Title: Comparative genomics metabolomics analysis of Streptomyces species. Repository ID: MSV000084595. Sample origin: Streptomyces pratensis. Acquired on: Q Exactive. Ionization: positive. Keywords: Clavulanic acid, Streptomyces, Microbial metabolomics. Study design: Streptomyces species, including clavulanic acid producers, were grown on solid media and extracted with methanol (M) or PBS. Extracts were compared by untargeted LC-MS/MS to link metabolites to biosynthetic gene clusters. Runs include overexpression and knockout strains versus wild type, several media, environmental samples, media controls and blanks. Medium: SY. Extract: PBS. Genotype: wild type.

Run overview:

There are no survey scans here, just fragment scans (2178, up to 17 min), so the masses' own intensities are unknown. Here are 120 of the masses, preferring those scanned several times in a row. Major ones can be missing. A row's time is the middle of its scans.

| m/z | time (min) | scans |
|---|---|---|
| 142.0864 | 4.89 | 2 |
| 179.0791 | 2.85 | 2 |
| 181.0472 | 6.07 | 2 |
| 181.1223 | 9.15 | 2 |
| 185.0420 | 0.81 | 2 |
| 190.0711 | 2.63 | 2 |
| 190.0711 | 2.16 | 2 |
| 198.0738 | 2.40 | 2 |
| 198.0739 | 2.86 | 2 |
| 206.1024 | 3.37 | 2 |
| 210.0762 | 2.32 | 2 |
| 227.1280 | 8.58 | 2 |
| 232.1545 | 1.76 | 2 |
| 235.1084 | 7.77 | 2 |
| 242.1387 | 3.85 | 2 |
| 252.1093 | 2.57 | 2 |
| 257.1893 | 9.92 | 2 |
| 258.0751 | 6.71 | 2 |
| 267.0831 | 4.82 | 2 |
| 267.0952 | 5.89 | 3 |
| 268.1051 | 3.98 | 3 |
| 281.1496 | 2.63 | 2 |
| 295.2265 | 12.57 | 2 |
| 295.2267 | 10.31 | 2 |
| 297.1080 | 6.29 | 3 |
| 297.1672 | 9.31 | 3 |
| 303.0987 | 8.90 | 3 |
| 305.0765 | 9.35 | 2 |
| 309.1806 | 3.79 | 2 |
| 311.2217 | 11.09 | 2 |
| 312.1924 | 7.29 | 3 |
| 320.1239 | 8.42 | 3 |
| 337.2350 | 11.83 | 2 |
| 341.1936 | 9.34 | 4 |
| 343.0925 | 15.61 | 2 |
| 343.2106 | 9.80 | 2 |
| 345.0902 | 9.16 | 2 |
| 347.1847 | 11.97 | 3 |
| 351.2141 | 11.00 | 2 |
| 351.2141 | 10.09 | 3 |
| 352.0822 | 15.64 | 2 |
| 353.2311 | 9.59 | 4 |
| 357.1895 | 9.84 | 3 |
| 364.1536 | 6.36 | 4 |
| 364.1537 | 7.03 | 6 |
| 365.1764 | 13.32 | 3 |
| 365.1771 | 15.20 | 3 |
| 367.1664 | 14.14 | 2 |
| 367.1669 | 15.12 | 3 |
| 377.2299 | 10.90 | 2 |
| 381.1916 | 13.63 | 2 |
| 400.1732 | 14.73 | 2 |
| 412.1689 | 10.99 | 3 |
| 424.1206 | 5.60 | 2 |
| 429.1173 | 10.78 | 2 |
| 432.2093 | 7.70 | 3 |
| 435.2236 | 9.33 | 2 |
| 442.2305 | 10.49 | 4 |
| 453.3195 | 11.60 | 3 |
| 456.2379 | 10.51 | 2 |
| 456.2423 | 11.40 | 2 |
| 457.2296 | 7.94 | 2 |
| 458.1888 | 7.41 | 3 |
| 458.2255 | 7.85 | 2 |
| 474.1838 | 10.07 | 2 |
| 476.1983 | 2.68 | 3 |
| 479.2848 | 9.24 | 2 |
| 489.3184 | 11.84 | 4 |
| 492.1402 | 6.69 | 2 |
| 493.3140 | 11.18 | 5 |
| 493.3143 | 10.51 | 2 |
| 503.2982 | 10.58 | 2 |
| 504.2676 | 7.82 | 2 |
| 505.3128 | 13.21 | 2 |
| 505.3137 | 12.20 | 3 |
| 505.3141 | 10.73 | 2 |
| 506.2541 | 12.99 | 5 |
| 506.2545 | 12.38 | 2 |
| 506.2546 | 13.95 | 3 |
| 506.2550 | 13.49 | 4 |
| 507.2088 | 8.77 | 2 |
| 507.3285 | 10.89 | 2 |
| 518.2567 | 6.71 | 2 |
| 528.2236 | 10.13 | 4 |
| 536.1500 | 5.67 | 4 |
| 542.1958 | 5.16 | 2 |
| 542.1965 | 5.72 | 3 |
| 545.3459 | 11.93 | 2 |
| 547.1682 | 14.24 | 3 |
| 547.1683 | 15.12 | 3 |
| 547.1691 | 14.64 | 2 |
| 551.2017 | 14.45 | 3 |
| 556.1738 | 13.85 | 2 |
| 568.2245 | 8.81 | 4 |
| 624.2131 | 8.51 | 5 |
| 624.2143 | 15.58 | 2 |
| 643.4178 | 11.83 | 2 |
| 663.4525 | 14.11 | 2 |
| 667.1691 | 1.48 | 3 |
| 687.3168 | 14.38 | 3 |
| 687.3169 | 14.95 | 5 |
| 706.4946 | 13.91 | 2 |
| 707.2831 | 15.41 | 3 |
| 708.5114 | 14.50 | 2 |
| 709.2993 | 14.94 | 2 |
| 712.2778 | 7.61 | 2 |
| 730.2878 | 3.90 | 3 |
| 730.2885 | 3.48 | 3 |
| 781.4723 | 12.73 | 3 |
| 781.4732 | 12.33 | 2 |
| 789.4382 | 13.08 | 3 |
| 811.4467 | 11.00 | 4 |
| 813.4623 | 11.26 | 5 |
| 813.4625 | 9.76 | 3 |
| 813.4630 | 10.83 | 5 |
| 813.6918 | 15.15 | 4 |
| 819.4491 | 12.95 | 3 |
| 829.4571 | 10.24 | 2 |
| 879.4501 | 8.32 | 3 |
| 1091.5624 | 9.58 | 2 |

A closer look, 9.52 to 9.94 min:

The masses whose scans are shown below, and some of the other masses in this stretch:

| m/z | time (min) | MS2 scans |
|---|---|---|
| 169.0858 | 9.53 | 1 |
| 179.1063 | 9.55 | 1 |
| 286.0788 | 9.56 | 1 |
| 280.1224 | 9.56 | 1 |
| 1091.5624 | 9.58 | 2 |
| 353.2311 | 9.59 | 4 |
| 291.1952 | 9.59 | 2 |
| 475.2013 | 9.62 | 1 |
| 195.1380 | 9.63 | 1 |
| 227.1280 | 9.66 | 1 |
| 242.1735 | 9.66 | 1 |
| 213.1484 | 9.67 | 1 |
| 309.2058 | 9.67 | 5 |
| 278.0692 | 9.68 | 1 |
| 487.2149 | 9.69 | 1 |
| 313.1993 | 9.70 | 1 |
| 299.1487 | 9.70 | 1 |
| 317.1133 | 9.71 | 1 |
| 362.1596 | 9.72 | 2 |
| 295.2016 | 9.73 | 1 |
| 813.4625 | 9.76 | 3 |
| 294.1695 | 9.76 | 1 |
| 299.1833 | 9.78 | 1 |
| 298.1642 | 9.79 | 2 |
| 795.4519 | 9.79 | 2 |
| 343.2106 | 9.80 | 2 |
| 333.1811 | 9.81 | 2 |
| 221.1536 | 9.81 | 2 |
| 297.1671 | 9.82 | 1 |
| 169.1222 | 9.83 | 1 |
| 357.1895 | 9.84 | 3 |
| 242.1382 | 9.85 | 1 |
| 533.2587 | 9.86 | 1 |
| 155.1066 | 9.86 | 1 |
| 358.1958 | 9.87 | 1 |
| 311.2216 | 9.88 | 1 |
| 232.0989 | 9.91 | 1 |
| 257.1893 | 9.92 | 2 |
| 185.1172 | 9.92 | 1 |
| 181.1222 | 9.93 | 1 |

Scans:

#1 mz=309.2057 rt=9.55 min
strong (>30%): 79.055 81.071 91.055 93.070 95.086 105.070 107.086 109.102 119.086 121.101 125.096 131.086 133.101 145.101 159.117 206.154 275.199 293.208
Ion formula C18H29O4+; adduct and structure open.
Peak formulas, by exact mass: 159.117: C12H15+ | 145.101: C11H13+ | 133.101: C10H13+ | 131.086: C10H11+ | 125.096: C8H13O+ | 121.101: C9H13+ | 119.086: C9H11+ | 109.102: C8H13+ | 107.086: C8H11+ | 105.070: C8H9+ | 95.086: C7H11+ | 93.070: C7H9+ | 91.055: C7H7+ | 81.071: C6H9+ | 79.055: C6H7+

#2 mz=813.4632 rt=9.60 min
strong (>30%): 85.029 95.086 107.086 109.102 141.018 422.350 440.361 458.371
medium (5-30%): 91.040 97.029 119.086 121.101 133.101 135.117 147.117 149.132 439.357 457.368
Tentatively Kudzusaponin SA1, CC1(C)CC2C3=CCC4C5(C)CCC(OC6OC(C(=O)O)C(O)C(O)C6OC6OC(CO)C(O)C(O)C6O)C(C)(CO)C5CCC4(C)C3(C)CCC2(C)C(O)C1O or a related isomer (C42H68O15, [M+H]+).
Peak formulas, by exact mass: 457.368: C30H49O3+ | 439.357: C30H47O2+ | 149.132: C11H17+ | 147.117: C11H15+ | 141.018: C6H5O4+ | 135.117: C10H15+ | 133.101: C10H13+ | 121.101: C9H13+ | 119.086: C9H11+ | 109.102: C8H13+ | 107.086: C8H11+ | 97.029: C5H5O2+ | 95.086: C7H11+ | 91.040: C3H7O3+ | 85.029: C4H5O2+

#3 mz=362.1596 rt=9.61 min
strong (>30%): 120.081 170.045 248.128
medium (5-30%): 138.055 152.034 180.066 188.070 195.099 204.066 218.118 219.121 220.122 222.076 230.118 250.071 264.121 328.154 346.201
Ion formula C19H24NO6+; adduct and structure open.
Peak formulas, by exact mass: 250.071: C12H12NO5+ | 248.128: C14H18NO3+ | 230.118: C14H16NO2+ | 222.076: C11H12NO4+ | 218.118: C13H16NO2+ | 204.066: C11H10NO3+ | 188.070: C11H10NO2+ | 180.066: C9H10NO3+ | 170.045: C7H8NO4+ | 152.034: C7H6NO3+ | 138.055: C7H8NO2+ | 120.081: C8H10N+

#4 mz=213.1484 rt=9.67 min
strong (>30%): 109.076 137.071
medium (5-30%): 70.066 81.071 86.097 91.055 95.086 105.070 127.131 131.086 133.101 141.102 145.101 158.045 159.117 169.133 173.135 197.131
Small ions: 141.102 C7H13N2O+, 95.086 C7H11+, 81.071 C6H9+.

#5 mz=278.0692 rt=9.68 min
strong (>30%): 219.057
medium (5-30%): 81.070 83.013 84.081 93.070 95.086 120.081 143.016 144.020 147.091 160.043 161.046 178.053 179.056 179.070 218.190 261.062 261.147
Ion formula probably C10H16NO6S+.
Peak formulas, by exact mass: 179.070: C10H11O3+ | 179.056: C6H11O6+ | 178.053: C6H12NO3S+ | 160.043: C6H10NO2S+ | 143.016: C6H7O2S+ | 120.081: C8H10N+ | 95.086: C7H11+ | 93.070: C7H9+ | 84.081: C5H10N+ | 83.013: C4H3O2+ | 81.070: C6H9+

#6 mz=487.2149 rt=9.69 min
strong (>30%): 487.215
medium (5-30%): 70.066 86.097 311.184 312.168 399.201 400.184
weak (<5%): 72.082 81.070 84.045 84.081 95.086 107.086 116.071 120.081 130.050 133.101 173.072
Ion formula probably C22H32N4NaO7+.
Peak formulas, by exact mass: 487.215: C22H32N4NaO7+ (precursor) | 400.184: C19H27N3NaO5+ | 399.201: C19H28N4NaO4+ | 312.168: C16H23N3NaO2+ | 311.184: C16H24N4NaO+ | 173.072: C10H9N2O+ | 133.101: C10H13+ | 130.050: C5H8NO3+ | 120.081: C8H10N+ | 116.071: C5H10NO2+ | 107.086: C8H11+ | 95.086: C7H11+ | 86.097: C5H12N+ | 84.081: C5H10N+ | 84.045: C4H6NO+ | 81.070: C6H9+ | 72.082: C4H10N+ | 70.066: C4H8N+

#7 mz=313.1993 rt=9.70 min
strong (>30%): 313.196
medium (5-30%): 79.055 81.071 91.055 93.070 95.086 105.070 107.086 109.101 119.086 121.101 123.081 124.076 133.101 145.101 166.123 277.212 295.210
Small ions: 166.123 C10H16NO+, 145.101 C11H13+, 133.101 C10H13+, 124.076 C7H10NO+, 123.081 C8H11O+, 121.101 C9H13+, 119.086 C9H11+, 109.101 C8H13+, 107.086 C8H11+, 105.070 C8H9+, 95.086 C7H11+, 93.070 C7H9+, 91.055 C7H7+, 81.071 C6H9+, 79.055 C6H7+. Commonly read as 91.055 (benzyl or tropylium), though other structures fit.

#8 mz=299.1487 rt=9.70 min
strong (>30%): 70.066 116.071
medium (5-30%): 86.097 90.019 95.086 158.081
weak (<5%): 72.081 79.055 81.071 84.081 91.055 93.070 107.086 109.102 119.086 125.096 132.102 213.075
Small ions: 116.071 C5H10NO2+, 95.086 C7H11+, 86.097 C5H12N+.

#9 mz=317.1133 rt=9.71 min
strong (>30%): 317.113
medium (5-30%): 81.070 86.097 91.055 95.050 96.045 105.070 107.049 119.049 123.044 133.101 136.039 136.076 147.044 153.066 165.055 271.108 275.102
C16H17N2O5+; most likely C16H16N2O5 as [M+H]+. No structure assigned. Class: Carboxylic acids and derivatives.
Peak formulas, by exact mass: 317.113: C16H17N2O5+ (precursor) | 271.108: C15H15N2O3+ | 165.055: C9H9O3+ | 153.066: C7H9N2O2+ | 147.044: C9H7O2+ | 136.076: C8H10NO+ | 136.039: C7H6NO2+ | 133.101: C10H13+ | 123.044: C7H7O2+ | 119.049: C8H7O+ | 107.049: C7H7O+ | 105.070: C8H9+ | 96.045: C5H6NO+ | 95.050: C6H7O+ | 91.055: C7H7+ | 81.070: C6H9+

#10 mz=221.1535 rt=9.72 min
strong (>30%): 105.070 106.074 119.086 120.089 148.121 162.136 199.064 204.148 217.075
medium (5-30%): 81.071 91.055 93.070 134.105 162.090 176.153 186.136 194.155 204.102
Small ions: 119.086 C9H11+, 105.070 C8H9+, 93.070 C7H9+, 91.055 C7H7+, 81.071 C6H9+. Commonly read as 91.055 (benzyl or tropylium), though other structures fit.

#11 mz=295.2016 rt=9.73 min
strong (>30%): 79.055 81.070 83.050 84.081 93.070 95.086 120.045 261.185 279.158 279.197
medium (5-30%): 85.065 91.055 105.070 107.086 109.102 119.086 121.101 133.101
Small ions: 133.101 C10H13+, 121.101 C9H13+, 119.086 C9H11+, 109.102 C8H13+, 107.086 C8H11+, 105.070 C8H9+, 95.086 C7H11+, 93.070 C7H9+, 91.055 C7H7+, 85.065 C5H9O+, 84.081 C5H10N+, 83.050 C5H7O+, 81.070 C6H9+, 79.055 C6H7+. Commonly read as 91.055 (benzyl or tropylium), 84.081 (lysine or pipecolate immonium), though other structures fit.

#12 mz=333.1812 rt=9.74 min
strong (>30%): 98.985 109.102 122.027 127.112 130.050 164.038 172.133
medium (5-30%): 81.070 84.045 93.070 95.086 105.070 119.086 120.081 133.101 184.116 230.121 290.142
Ion formula probably C18H25N2O4+. A better scan would help confirm this.
Peak formulas, by exact mass: 172.133: C9H18NO2+ | 133.101: C10H13+ | 130.050: C5H8NO3+ | 127.112: C8H15O+ | 120.081: C8H10N+ | 119.086: C9H11+ | 109.102: C8H13+ | 105.070: C8H9+ | 95.086: C7H11+ | 93.070: C7H9+ | 84.045: C4H6NO+ | 81.070: C6H9+

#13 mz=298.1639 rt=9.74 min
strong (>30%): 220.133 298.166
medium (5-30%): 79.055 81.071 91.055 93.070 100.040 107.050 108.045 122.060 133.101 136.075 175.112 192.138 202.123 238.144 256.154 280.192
Ion formula probably C15H24NO5+.
Peak formulas, by exact mass: 298.166: C15H24NO5+ (precursor) | 256.154: C13H22NO4+ | 238.144: C13H20NO3+ | 220.133: C13H18NO2+ | 202.123: C13H16NO+ | 192.138: C12H18NO+ | 175.112: C12H15O+ | 136.075: C8H10NO+ | 133.101: C10H13+ | 122.060: C7H8NO+ | 108.045: C6H6NO+ | 107.050: C7H7O+ | 100.040: C4H6NO2+ | 93.070: C7H9+ | 91.055: C7H7+ | 81.071: C6H9+ | 79.055: C6H7+

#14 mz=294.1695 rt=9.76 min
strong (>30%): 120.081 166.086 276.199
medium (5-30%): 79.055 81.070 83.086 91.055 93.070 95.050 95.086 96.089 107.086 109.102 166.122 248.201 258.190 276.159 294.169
Ion formula C16H24NO4+; adduct and structure open.
Peak formulas, by exact mass: 294.169: C16H24NO4+ (precursor) | 276.159: C16H22NO3+ | 166.122: C10H16NO+ | 166.086: C9H12NO2+ | 120.081: C8H10N+ | 109.102: C8H13+ | 107.086: C8H11+ | 95.086: C7H11+ | 95.050: C6H7O+ | 93.070: C7H9+ | 91.055: C7H7+ | 83.086: C6H11+ | 81.070: C6H9+ | 79.055: C6H7+

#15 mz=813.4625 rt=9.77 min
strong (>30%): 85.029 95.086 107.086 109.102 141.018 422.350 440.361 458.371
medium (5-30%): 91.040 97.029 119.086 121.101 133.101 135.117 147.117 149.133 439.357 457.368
Tentatively Kudzusaponin SA1, CC1(C)CC2C3=CCC4C5(C)CCC(OC6OC(C(=O)O)C(O)C(O)C6OC6OC(CO)C(O)C(O)C6O)C(C)(CO)C5CCC4(C)C3(C)CCC2(C)C(O)C1O or a related isomer (C42H68O15, [M+H]+).
Peak formulas, by exact mass: 457.368: C30H49O3+ | 439.357: C30H47O2+ | 149.133: C11H17+ | 147.117: C11H15+ | 141.018: C6H5O4+ | 135.117: C10H15+ | 133.101: C10H13+ | 121.101: C9H13+ | 119.086: C9H11+ | 109.102: C8H13+ | 107.086: C8H11+ | 97.029: C5H5O2+ | 95.086: C7H11+ | 91.040: C3H7O3+ | 85.029: C4H5O2+

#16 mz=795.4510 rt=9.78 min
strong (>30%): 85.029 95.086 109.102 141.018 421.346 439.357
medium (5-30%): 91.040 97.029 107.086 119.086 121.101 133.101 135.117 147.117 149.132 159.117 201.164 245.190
Elutes with scan 2, and the two masses fit one molecule, C42H68O15, as [M+H]+ there and [M+H-H2O]+ here. Without that clue: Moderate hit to Olean-12-en-28-oic acid, 3-[(3-O-beta-D-glucopyranosyl-beta-D-glucopyranuronosyl)oxy]-, (3beta)-, C1(O)C(CO)OC(OC2C(O)C(OC3CCC4(C)C(CCC5(C)C4CC=C4C6CC(C)(C)CCC6(C(=O)O)CCC45C)C3(C)C)OC(C(=O)O)C2O)C(O)C1O; C42H66O14 as [M+H]+. The formula is firmer than the structure. Belongs to Lipids and lipid-like molecules / Prenol lipids.
Peak formulas, by exact mass: 439.357: C30H47O2+ | 201.164: C15H21+ | 149.132: C11H17+ | 147.117: C11H15+ | 141.018: C6H5O4+ | 135.117: C10H15+ | 133.101: C10H13+ | 121.101: C9H13+ | 119.086: C9H11+ | 109.102: C8H13+ | 107.086: C8H11+ | 97.029: C5H5O2+ | 95.086: C7H11+ | 91.040: C3H7O3+ | 85.029: C4H5O2+

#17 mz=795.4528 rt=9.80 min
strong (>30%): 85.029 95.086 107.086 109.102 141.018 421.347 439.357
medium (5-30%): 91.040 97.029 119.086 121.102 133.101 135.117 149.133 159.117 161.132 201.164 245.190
Appears at about the same time as scan 2, and together they fit one molecule, C42H68O15, as [M+H]+ there and [M+H-H2O]+ here. Going by this scan only: Formula C42H66O14, ion [M+H]+. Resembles Olean-12-en-28-oic acid, 3-[(3-O-beta-D-glucopyranosyl-beta-D-glucopyranuronosyl)oxy]-, (3beta)- (CC1(C)CCC2(C(=O)O)CCC3(C)C(=CCC4C5(C)CCC(OC6OC(C(=O)O)C(O)C(OC7OC(CO)C(O)C(O)C7O)C6O)C(C)(C)C5CCC43C)C2C1) but not peak for peak; possibly an isomer.
Peak formulas, by exact mass: 439.357: C30H47O2+ | 201.164: C15H21+ | 161.132: C12H17+ | 149.133: C11H17+ | 141.018: C6H5O4+ | 135.117: C10H15+ | 133.101: C10H13+ | 121.102: C9H13+ | 119.086: C9H11+ | 109.102: C8H13+ | 107.086: C8H11+ | 97.029: C5H5O2+ | 95.086: C7H11+ | 91.040: C3H7O3+ | 85.029: C4H5O2+

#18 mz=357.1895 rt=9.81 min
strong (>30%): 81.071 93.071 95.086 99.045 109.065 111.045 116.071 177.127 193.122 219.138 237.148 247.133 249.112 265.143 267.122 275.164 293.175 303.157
Mass differences fit CH2O2 + H2O to 293.175, C6H12O6 to 177.127. Small ions: 116.071 C5H10NO2+, 111.045 C6H7O2+, 109.065 C7H9O+, 99.045 C5H7O2+, 95.086 C7H11+, 93.071 C7H9+, 81.071 C6H9+.

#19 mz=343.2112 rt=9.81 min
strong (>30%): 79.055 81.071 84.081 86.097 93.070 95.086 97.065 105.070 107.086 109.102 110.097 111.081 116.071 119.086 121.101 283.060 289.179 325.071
Mass differences fit 3 H2O to 289.179. Small ions: 121.101 C9H13+, 119.086 C9H11+, 116.071 C5H10NO2+, 111.081 C7H11O+, 110.097 C7H12N+, 109.102 C8H13+, 107.086 C8H11+, 105.070 C8H9+, 97.065 C6H9O+, 95.086 C7H11+, 93.070 C7H9+, 86.097 C5H12N+, 84.081 C5H10N+, 81.071 C6H9+, 79.055 C6H7+. Commonly read as 86.097 (leucine or isoleucine immonium), 84.081 (lysine or pipecolate immonium), though other structures fit.

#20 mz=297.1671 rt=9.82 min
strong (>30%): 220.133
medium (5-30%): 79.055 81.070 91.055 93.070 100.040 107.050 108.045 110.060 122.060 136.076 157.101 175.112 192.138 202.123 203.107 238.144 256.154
Ion formula probably C14H26NaO5+. This ion alone may not settle the call. Much of the strong signal is not assigned to this ion.

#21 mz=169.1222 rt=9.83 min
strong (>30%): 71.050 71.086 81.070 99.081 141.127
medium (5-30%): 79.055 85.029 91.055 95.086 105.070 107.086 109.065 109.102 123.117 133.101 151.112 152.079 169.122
Ion formula C10H17O2+; adduct and structure open.
Peak formulas, by exact mass: 169.122: C10H17O2+ (precursor) | 151.112: C10H15O+ | 141.127: C9H17O+ | 133.101: C10H13+ | 123.117: C9H15+ | 109.102: C8H13+ | 109.065: C7H9O+ | 107.086: C8H11+ | 105.070: C8H9+ | 99.081: C6H11O+ | 95.086: C7H11+ | 91.055: C7H7+ | 85.029: C4H5O2+ | 81.070: C6H9+ | 79.055: C6H7+ | 71.086: C5H11+ | 71.050: C4H7O+

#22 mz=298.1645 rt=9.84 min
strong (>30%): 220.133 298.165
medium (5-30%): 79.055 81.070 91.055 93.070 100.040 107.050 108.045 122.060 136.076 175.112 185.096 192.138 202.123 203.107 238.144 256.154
Ion formula probably C15H24NO5+.
Peak formulas, by exact mass: 298.165: C15H24NO5+ (precursor) | 256.154: C13H22NO4+ | 238.144: C13H20NO3+ | 220.133: C13H18NO2+ | 203.107: C13H15O2+ | 202.123: C13H16NO+ | 192.138: C12H18NO+ | 185.096: C13H13O+ | 175.112: C12H15O+ | 136.076: C8H10NO+ | 122.060: C7H8NO+ | 108.045: C6H6NO+ | 107.050: C7H7O+ | 100.040: C4H6NO2+ | 93.070: C7H9+ | 91.055: C7H7+ | 81.070: C6H9+ | 79.055: C6H7+

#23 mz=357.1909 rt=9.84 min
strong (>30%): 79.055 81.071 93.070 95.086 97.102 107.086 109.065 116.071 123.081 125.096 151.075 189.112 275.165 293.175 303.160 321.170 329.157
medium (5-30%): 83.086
Mass differences fit 2 H2O to 321.170, 3 H2O to 303.160, CH2O2 + H2O to 293.175. Small ions: 125.096 C8H13O+, 123.081 C8H11O+, 116.071 C5H10NO2+, 109.065 C7H9O+, 107.086 C8H11+, 97.102 C7H13+, 95.086 C7H11+, 93.070 C7H9+, 83.086 C6H11+, 81.071 C6H9+, 79.055 C6H7+.

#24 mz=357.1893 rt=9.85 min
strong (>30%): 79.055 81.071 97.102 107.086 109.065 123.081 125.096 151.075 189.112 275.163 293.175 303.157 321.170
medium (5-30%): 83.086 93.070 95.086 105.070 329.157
Mass differences fit 2 H2O to 321.170, 3 H2O to 303.157, CH2O2 + H2O to 293.175. Small ions: 125.096 C8H13O+, 123.081 C8H11O+, 109.065 C7H9O+, 107.086 C8H11+, 105.070 C8H9+, 97.102 C7H13+, 95.086 C7H11+, 93.070 C7H9+, 83.086 C6H11+, 81.071 C6H9+, 79.055 C6H7+.

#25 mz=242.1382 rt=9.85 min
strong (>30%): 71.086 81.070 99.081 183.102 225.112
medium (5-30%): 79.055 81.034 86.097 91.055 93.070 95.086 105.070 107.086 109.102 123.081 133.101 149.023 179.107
Ion formula probably C12H20NO4+.
Peak formulas, by exact mass: 225.112: C12H17O4+ | 183.102: C10H15O3+ | 179.107: C11H15O2+ | 133.101: C10H13+ | 123.081: C8H11O+ | 109.102: C8H13+ | 107.086: C8H11+ | 105.070: C8H9+ | 99.081: C6H11O+ | 95.086: C7H11+ | 93.070: C7H9+ | 91.055: C7H7+ | 86.097: C5H12N+ | 81.070: C6H9+ | 81.034: C5H5O+ | 79.055: C6H7+ | 71.086: C5H11+

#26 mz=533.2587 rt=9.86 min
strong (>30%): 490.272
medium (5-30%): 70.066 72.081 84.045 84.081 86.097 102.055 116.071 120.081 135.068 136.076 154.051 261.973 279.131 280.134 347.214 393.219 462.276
Small ions: 154.051 C7H8NO3+, 136.076 C8H10NO+, 120.081 C8H10N+, 116.071 C5H10NO2+, 102.055 C4H8NO2+, 86.097 C5H12N+, 84.081 C5H10N+, 72.081 C4H10N+. Commonly read as 120.081 (phenylalanine immonium), 86.097 (leucine or isoleucine immonium), though other structures fit.

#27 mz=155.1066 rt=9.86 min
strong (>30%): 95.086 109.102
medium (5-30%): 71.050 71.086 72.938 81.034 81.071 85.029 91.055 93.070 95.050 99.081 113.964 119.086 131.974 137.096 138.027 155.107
Ion formula C9H15O2+; adduct and structure open.
Peak formulas, by exact mass: 155.107: C9H15O2+ (precursor) | 137.096: C9H13O+ | 119.086: C9H11+ | 109.102: C8H13+ | 99.081: C6H11O+ | 95.086: C7H11+ | 95.050: C6H7O+ | 93.070: C7H9+ | 91.055: C7H7+ | 85.029: C4H5O2+ | 81.071: C6H9+ | 81.034: C5H5O+ | 71.086: C5H11+ | 71.050: C4H7O+

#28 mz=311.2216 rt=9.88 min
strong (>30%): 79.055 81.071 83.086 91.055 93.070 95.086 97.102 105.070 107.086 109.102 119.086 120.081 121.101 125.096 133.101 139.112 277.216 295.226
Small ions: 139.112 C9H15O+, 133.101 C10H13+, 125.096 C8H13O+, 121.101 C9H13+, 120.081 C8H10N+, 119.086 C9H11+, 109.102 C8H13+, 107.086 C8H11+, 105.070 C8H9+, 97.102 C7H13+, 95.086 C7H11+, 93.070 C7H9+, 91.055 C7H7+, 83.086 C6H11+, 81.071 C6H9+, 79.055 C6H7+. Commonly read as 120.081 (phenylalanine immonium), 91.055 (benzyl or tropylium), though other structures fit.

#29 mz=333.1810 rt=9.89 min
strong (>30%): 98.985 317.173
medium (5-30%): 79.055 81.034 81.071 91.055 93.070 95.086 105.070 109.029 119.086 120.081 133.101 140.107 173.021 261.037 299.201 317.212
C18H25N2O4+; most likely C18H24N2O4 as [M+H]+. No structure assigned. A better scan would help confirm this.
Peak formulas, by exact mass: 140.107: C8H14NO+ | 133.101: C10H13+ | 120.081: C8H10N+ | 119.086: C9H11+ | 109.029: C6H5O2+ | 105.070: C8H9+ | 95.086: C7H11+ | 93.070: C7H9+ | 91.055: C7H7+ | 81.071: C6H9+ | 81.034: C5H5O+ | 79.055: C6H7+

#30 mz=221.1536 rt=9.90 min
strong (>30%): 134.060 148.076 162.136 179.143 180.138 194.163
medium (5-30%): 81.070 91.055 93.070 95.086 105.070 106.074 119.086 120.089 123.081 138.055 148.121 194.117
Mass differences fit C2H2O to 179.143. Small ions: 148.076 C9H10NO+, 123.081 C8H11O+, 119.086 C9H11+, 105.070 C8H9+, 95.086 C7H11+, 93.070 C7H9+, 91.055 C7H7+, 81.070 C6H9+.

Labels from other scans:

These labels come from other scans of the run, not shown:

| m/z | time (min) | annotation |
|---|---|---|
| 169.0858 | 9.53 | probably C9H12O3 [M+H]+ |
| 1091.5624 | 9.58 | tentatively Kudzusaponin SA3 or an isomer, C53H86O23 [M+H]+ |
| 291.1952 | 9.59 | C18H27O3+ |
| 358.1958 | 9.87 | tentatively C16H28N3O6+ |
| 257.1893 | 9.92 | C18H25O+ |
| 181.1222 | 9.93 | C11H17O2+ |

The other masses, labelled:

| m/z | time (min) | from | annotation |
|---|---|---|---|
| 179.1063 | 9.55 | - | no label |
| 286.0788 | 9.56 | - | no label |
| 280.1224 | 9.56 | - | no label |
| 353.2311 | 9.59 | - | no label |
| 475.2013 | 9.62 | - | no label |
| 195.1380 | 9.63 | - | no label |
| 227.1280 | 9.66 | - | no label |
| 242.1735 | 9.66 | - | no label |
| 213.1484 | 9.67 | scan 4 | no label |
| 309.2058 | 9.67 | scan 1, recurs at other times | C18H29O4+ (perhaps background, or a peak's tail) |
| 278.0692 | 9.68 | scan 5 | tentatively C10H16NO6S+ |
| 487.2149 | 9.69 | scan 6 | tentatively C22H32N4NaO7+ |
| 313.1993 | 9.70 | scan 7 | no label |
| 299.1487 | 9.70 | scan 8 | no label |
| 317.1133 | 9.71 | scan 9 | probably C16H16N2O5 [M+H]+ |
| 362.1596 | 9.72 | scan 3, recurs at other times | C19H24NO6+ (perhaps background, or a peak's tail) |
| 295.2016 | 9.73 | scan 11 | no label |
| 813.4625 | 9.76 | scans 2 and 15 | tentatively Kudzusaponin SA1 or an isomer, C42H68O15 [M+H]+ |
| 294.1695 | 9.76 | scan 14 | C16H24NO4+ |
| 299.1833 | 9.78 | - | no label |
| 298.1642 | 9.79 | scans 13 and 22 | tentatively C15H24NO5+ |
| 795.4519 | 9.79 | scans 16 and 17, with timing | tentatively Olean-12-en-28-oic acid, 3-[(3-O-beta-D-glucopyranosyl-beta-D-glucopyranuronosyl)oxy]-, (3beta)- or an isomer, C42H66O14 [M+H]+, though it may just be [M+H-H2O]+ of the molecule that gives 813.4625 (tentatively Kudzusaponin SA1 or an isomer) |
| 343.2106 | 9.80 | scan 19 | no label |
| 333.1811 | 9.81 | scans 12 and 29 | probably C18H24N2O4 [M+H]+ |
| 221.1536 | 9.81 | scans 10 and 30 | no label |
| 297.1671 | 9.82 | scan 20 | tentatively C14H26NaO5+ (the spectrum may be mixed) |
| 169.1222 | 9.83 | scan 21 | C10H17O2+ |
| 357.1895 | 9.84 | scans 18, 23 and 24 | no label |
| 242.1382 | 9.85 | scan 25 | tentatively C12H20NO4+ |
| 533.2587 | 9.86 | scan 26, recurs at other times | no label (perhaps background, or a peak's tail) |
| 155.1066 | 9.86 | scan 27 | C9H15O2+ |
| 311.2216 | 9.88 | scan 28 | no label |
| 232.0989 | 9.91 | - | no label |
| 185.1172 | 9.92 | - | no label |